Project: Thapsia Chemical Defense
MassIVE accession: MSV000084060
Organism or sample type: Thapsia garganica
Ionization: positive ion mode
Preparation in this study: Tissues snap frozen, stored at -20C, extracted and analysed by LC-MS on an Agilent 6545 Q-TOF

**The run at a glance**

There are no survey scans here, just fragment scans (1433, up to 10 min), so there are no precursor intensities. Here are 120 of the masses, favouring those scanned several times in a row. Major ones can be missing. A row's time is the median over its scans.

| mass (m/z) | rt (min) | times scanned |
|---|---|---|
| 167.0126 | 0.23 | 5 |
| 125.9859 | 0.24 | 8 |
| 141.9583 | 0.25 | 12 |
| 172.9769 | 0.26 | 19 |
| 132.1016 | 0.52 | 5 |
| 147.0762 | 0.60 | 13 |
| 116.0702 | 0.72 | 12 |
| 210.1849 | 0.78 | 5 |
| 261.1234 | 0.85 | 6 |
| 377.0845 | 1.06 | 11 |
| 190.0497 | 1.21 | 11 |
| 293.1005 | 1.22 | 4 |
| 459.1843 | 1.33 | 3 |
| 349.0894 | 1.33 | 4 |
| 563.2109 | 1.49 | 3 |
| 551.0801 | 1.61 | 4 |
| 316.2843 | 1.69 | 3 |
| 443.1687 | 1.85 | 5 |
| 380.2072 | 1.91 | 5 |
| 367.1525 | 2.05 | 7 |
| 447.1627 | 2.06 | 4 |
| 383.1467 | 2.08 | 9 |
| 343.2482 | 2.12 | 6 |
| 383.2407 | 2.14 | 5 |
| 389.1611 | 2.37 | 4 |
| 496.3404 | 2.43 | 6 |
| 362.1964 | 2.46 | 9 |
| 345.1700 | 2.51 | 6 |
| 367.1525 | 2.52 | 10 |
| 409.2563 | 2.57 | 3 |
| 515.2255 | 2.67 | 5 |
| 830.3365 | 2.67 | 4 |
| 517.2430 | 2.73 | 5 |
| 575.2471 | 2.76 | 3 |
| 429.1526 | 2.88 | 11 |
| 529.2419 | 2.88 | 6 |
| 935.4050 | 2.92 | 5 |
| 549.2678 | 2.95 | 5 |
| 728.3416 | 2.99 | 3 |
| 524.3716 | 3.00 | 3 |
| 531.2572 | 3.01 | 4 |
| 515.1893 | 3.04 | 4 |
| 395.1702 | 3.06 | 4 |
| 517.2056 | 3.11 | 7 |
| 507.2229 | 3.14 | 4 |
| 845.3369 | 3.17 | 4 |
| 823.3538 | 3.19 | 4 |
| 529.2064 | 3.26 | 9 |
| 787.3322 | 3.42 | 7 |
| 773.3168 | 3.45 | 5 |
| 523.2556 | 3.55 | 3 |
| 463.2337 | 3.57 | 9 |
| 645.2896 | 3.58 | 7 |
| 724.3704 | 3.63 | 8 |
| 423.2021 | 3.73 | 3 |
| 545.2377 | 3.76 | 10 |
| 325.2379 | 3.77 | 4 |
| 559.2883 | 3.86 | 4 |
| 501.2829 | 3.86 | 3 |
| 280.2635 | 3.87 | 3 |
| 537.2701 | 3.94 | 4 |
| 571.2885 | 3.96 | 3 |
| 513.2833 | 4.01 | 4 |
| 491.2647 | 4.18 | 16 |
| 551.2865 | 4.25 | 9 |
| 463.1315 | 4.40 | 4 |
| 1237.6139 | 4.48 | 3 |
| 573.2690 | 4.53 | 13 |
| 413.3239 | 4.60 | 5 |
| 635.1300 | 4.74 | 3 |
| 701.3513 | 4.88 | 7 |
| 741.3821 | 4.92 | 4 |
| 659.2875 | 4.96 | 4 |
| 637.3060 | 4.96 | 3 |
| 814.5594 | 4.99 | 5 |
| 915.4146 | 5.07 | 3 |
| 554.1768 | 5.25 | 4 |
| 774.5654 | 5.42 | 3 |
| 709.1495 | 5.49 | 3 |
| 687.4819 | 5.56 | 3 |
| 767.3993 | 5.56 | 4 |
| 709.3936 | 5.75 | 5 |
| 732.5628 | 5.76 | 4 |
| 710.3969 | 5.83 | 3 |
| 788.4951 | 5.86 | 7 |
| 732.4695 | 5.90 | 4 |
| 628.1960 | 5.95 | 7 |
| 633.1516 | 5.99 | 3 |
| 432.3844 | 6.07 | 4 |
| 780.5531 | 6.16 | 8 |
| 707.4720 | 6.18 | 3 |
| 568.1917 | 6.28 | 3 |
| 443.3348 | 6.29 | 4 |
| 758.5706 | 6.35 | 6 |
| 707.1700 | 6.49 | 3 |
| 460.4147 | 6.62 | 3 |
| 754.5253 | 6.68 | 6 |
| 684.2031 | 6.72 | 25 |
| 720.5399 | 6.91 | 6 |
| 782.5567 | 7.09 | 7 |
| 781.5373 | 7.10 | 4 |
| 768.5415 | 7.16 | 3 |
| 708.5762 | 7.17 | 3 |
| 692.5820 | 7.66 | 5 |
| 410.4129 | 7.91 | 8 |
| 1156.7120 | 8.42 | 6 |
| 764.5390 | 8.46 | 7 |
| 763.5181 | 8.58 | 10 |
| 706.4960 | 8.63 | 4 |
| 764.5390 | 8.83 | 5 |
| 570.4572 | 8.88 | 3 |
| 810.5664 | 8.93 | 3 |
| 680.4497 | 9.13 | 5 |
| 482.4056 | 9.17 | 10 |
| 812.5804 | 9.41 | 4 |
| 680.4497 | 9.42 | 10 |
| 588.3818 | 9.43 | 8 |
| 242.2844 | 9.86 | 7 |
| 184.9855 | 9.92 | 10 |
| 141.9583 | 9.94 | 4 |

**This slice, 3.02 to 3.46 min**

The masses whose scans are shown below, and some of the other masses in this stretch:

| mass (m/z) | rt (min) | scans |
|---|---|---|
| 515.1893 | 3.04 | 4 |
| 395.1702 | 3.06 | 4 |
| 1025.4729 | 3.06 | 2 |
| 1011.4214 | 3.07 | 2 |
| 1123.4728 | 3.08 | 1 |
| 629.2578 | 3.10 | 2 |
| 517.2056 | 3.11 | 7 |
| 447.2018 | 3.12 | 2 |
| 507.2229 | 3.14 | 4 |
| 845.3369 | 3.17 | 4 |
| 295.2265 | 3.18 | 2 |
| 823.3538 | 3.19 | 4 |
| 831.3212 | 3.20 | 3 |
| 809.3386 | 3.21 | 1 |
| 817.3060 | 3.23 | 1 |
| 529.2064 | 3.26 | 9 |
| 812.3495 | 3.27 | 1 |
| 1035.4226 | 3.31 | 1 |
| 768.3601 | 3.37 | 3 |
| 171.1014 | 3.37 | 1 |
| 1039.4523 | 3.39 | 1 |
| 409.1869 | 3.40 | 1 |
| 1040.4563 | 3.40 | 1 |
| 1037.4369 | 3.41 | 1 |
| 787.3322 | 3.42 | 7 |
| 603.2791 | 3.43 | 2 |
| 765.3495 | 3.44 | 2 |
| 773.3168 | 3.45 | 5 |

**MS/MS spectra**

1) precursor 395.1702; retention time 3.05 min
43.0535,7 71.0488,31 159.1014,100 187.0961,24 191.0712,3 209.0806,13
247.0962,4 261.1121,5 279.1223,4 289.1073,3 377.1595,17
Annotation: Best ion formula, uncertain: C20H27O8+.
Structure candidates for C20H28O9 [M+H-H2O]+, most likely first:
  CCCC(=O)OC(C)C(C)(O)C(=O)OC(C)C(O)c1cc(OC)c2c(c1)OCO2: 0.18
  none of these: 0.82

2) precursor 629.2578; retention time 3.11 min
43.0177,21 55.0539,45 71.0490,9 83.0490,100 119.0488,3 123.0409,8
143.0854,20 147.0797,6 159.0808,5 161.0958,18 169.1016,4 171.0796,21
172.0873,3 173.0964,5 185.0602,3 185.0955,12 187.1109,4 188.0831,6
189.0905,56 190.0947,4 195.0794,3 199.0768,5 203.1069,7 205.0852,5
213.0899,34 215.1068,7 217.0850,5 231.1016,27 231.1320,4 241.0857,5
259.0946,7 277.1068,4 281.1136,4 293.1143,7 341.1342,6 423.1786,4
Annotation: Best ion formula, uncertain: C31H42NaO12+. This scan alone may not settle the call.

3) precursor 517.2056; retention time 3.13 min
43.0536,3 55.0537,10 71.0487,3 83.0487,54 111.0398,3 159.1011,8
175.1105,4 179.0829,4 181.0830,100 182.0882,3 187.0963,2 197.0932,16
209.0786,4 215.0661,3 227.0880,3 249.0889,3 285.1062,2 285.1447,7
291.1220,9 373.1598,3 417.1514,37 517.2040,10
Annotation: Ion C25H34NaO10+, likely [M+Na]+ of C25H34O10; structure open.
Structure candidates for C25H34O10 [M+Na]+, most likely first:
  CC=C(C)C(=O)OC(c1cc(OC)c2c(c1)OCO2)C(C)OC(=O)C(C)(O)C(C)OC(=O)CCC: 0.48
  CC=C(C)C(=O)OC(c1cc(OC)c2c(c1)OCO2)C(C)OC(=O)C(O)C(C)OC(=O)CC(C)C: 0.09
  COc1cc(C(OC(=O)C=C(C)C)C(C)OC(=O)C(O)C(C)OC(=O)CC(C)C)cc2c1OCO2: 0.03
  none of these: 0.40

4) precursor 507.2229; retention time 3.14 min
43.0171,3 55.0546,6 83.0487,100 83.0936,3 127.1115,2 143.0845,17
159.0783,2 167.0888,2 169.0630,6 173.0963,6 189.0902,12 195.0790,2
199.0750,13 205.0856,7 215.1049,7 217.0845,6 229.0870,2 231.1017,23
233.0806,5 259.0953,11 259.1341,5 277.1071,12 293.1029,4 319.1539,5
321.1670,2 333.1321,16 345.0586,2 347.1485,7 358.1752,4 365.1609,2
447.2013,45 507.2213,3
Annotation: Best ion formula, uncertain: C26H35O10+.

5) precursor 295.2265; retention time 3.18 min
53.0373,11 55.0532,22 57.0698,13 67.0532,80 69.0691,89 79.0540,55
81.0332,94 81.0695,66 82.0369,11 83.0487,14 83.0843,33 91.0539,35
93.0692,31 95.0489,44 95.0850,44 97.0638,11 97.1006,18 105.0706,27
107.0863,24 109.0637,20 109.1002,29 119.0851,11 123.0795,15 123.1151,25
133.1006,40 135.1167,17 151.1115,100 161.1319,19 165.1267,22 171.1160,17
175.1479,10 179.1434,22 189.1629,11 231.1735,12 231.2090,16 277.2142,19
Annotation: Assigned product ions: 151.1115 C10H15O+, 81.0695 C6H9+, 81.0332 C5H5O+, 79.0540 C6H7+, 69.0691 C5H9+, 67.0532 C5H7+. A weak lead: FA 18:3;O, C18H30O3, [M+H]+.

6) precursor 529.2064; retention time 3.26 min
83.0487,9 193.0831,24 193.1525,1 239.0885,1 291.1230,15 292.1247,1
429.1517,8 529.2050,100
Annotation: Assigned product ions: 291.1230 C16H19O5+, 239.0885 C10H16NaO5+, 193.0831 C9H14NaO3+, 83.0487 C5H7O+. [M+Na]+ of C26H34O10, probably Neohelmanthicin A, CC=C(C)C(=O)OC(c1cc(OC)c2c(c1)OCO2)C(C)OC(=O)C(C)(O)C(C)OC(=O)C(C)=CC. Class: Benzodioxoles.
Structure candidates for C26H34O10 [M+Na]+, most likely first:
  Neohelmanthicin A, CC=C(C)C(=O)OC(c1cc(OC)c2c(c1)OCO2)C(C)OC(=O)C(C)(O)C(C)OC(=O)C(C)=CC: 0.72
  CC=C(C)C(=O)OC(c1cc(OC)c2c(c1)OCO2)C(C)OC(=O)C(C)(OC(=O)C(C)=CC)C(C)O: 0.03
  none of these: 0.25

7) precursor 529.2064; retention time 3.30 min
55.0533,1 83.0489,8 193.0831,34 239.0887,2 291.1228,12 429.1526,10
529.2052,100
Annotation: [M+Na]+ of C26H34O10, probably Neohelmanthicin A, CC=C(C)C(=O)OC(c1cc(OC)c2c(c1)OCO2)C(C)OC(=O)C(C)(O)C(C)OC(=O)C(C)=CC. Class: Benzodioxoles.
Structure candidates for C26H34O10 [M+Na]+, most likely first:
  Neohelmanthicin A, CC=C(C)C(=O)OC(c1cc(OC)c2c(c1)OCO2)C(C)OC(=O)C(C)(O)C(C)OC(=O)C(C)=CC: 0.73
  CC=C(C)C(=O)OC(c1cc(OC)c2c(c1)OCO2)C(C)OC(=O)C(C)(OC(=O)C(C)=CC)C(C)O: 0.03
  none of these: 0.24

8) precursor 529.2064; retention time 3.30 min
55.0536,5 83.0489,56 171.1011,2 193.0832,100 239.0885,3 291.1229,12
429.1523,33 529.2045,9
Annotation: Assigned ions: 193.0832 C9H14NaO3+, 83.0489 C5H7O+. [M+Na]+ of C26H34O10, probably Neohelmanthicin A, CC=C(C)C(=O)OC(c1cc(OC)c2c(c1)OCO2)C(C)OC(=O)C(C)(O)C(C)OC(=O)C(C)=CC. Class: Benzodioxoles.
Structure candidates for C26H34O10 [M+Na]+, most likely first:
  Neohelmanthicin A, CC=C(C)C(=O)OC(c1cc(OC)c2c(c1)OCO2)C(C)OC(=O)C(C)(O)C(C)OC(=O)C(C)=CC: 0.73
  CC=C(C)C(=O)OC(c1cc(OC)c2c(c1)OCO2)C(C)OC(=O)C(C)(OC(=O)C(C)=CC)C(C)O: 0.03
  none of these: 0.24

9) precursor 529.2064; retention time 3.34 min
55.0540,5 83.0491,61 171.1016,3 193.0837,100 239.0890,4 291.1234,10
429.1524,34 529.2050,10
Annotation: [M+Na]+ of C26H34O10, probably Neohelmanthicin A, CC=C(C)C(=O)OC(c1cc(OC)c2c(c1)OCO2)C(C)OC(=O)C(C)(O)C(C)OC(=O)C(C)=CC. Class: Benzodioxoles.
Structure candidates for C26H34O10 [M+Na]+, most likely first:
  Neohelmanthicin A, CC=C(C)C(=O)OC(c1cc(OC)c2c(c1)OCO2)C(C)OC(=O)C(C)(O)C(C)OC(=O)C(C)=CC: 0.73
  CC=C(C)C(=O)OC(c1cc(OC)c2c(c1)OCO2)C(C)OC(=O)C(C)(OC(=O)C(C)=CC)C(C)O: 0.03
  none of these: 0.24

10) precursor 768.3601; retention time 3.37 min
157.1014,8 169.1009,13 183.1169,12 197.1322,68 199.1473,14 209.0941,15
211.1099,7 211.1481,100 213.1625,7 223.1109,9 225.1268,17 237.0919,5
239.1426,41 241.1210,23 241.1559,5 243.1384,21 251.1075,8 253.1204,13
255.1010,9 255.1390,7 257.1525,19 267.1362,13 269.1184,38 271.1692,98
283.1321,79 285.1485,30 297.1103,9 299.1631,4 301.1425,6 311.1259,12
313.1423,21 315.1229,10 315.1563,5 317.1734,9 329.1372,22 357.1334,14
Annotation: By mass alone: 169.1009 C13H13+, 157.1014 C12H13+.

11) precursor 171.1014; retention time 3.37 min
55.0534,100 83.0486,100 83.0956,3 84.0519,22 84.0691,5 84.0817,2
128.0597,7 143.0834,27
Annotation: Ion C9H15O3+, likely [M+H]+ of C9H14O3; structure open.

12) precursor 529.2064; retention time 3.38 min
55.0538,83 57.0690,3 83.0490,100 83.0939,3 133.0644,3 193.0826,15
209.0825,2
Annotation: Peaks explained: 83.0490 C5H7O+, 55.0538 C4H7+. [M+Na]+ of C26H34O10; best candidate, uncertain: Neohelmanthicin A, CC=C(C)C(=O)OC(c1cc(OC)c2c(c1)OCO2)C(C)OC(=O)C(C)(O)C(C)OC(=O)C(C)=CC.
Structure candidates for C26H34O10 [M+Na]+, most likely first:
  Neohelmanthicin A, CC=C(C)C(=O)OC(c1cc(OC)c2c(c1)OCO2)C(C)OC(=O)C(C)(O)C(C)OC(=O)C(C)=CC: 0.60
  none of these: 0.40

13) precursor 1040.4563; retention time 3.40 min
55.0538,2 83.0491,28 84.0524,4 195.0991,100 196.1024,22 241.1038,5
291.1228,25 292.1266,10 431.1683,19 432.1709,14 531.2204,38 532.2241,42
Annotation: Ion formula C52H72NaO20+; adduct and structure open. The selected precursor is its M+1 isotope peak.

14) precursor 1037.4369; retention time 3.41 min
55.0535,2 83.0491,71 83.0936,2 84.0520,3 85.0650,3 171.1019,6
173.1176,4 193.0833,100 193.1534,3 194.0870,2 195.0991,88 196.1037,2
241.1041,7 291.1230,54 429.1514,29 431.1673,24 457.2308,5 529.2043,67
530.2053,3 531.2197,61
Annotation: By mass alone: 171.1019 C9H15O3+, 83.0491 C5H7O+.

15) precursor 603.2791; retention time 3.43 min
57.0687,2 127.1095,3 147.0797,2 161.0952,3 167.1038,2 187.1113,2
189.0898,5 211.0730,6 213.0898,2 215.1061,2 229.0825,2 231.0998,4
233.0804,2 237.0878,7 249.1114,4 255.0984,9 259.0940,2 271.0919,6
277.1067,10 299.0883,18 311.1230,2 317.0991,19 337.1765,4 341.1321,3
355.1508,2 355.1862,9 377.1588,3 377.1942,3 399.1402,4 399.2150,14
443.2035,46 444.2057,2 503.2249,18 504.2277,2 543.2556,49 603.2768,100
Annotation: [M+Na]+ of C30H44O11; best candidate, uncertain: CC=C(C)C(=O)OC1C(C)=C2C(C1OC(=O)CCCCCCC)C(C)(OC(C)=O)CC(O)C1(O)C2OC(=O)C1(C)O.
Structure candidates for C30H44O11 [M+Na]+, most likely first:
  CC=C(C)C(=O)OC1C(C)=C2C(C1OC(=O)CCCCCCC)C(C)(OC(C)=O)CC(O)C1(O)C2OC(=O)C1(C)O: 0.60
  CC=C(C)C(=O)OC1C(C)=C2C(C1OC(=O)CCCCCCC)C(C)(OC(C)=O)CC1OC(=O)C(C)(O)C1(O)C2O: 0.07
  none of these: 0.33

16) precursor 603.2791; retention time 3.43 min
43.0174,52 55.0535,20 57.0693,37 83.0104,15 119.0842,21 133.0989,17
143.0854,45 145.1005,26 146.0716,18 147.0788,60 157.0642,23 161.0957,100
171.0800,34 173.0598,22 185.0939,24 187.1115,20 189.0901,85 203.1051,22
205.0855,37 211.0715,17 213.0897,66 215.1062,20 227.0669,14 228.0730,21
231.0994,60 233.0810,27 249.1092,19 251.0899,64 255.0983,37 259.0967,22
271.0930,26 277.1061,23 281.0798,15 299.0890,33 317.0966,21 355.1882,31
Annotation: Ion C30H44NaO11+, likely [M+Na]+ of C30H44O11; structure open.
Structure candidates for C30H44O11 [M+Na]+, most likely first:
  CC=C(C)C(=O)OC1C(C)=C2C(C1OC(=O)CCCCCCC)C(C)(OC(C)=O)CC(O)C1(O)C2OC(=O)C1(C)O: 0.43
  CC=C(C)C(=O)OC1C(C)=C2C(C1OC(=O)CCCCCCC)C(C)(OC(C)=O)CC1OC(=O)C(C)(O)C1(O)C2O: 0.08
  none of these: 0.49

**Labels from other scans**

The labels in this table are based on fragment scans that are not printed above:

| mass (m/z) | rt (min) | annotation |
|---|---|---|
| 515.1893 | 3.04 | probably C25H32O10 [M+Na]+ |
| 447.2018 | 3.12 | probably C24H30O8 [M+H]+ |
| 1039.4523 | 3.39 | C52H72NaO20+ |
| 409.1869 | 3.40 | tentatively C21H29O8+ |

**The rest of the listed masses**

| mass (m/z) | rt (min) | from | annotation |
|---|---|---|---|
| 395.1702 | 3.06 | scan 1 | tentatively C20H27O8+ |
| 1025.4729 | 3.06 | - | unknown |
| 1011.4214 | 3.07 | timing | probably [2M+Na]+ of the molecule that gives 517.2056 (C25H34O10) |
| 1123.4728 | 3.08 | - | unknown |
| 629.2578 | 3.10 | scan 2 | tentatively C31H42NaO12+ |
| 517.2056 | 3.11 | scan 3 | probably C25H34O10 [M+Na]+ |
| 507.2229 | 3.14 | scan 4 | tentatively C26H35O10+ |
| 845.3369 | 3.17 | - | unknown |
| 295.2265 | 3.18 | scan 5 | tentatively FA 18:3;O, C18H30O3 [M+H]+ |
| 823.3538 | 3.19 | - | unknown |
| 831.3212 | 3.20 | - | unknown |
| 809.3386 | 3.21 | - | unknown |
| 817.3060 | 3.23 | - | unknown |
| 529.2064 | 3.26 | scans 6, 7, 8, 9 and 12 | likely Neohelmanthicin A, C26H34O10 [M+Na]+ |
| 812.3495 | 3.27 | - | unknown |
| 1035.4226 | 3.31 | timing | probably [2M+Na]+ of the molecule that gives 529.2064 (likely Neohelmanthicin A) |
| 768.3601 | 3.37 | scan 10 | unknown |
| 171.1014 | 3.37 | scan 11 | probably C9H14O3 [M+H]+ |
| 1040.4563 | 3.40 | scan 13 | perhaps an isotope peak of C52H72NaO20+ |
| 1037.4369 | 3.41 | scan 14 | unknown |
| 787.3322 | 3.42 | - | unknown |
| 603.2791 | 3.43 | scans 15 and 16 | tentatively CC=C(C)C(=O)OC1C(C)=C2C(C1OC(=O)CCCCCCC)C(C)(OC(C)=O)CC(O)C1(O)C2OC(=O)C1(C)O, C30H44O11 [M+Na]+ |
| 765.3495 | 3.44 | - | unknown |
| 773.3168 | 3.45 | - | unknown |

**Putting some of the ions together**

- At 3.11 min, 2 masses probably come from one molecule, C25H34O10: 517.2056 [M+Na]+ and 1011.4214 [2M+Na]+.
- At 3.26 min, 2 masses probably come from one molecule, likely Neohelmanthicin A (C26H34O10): 529.2064 [M+Na]+ and 1035.4226 [2M+Na]+.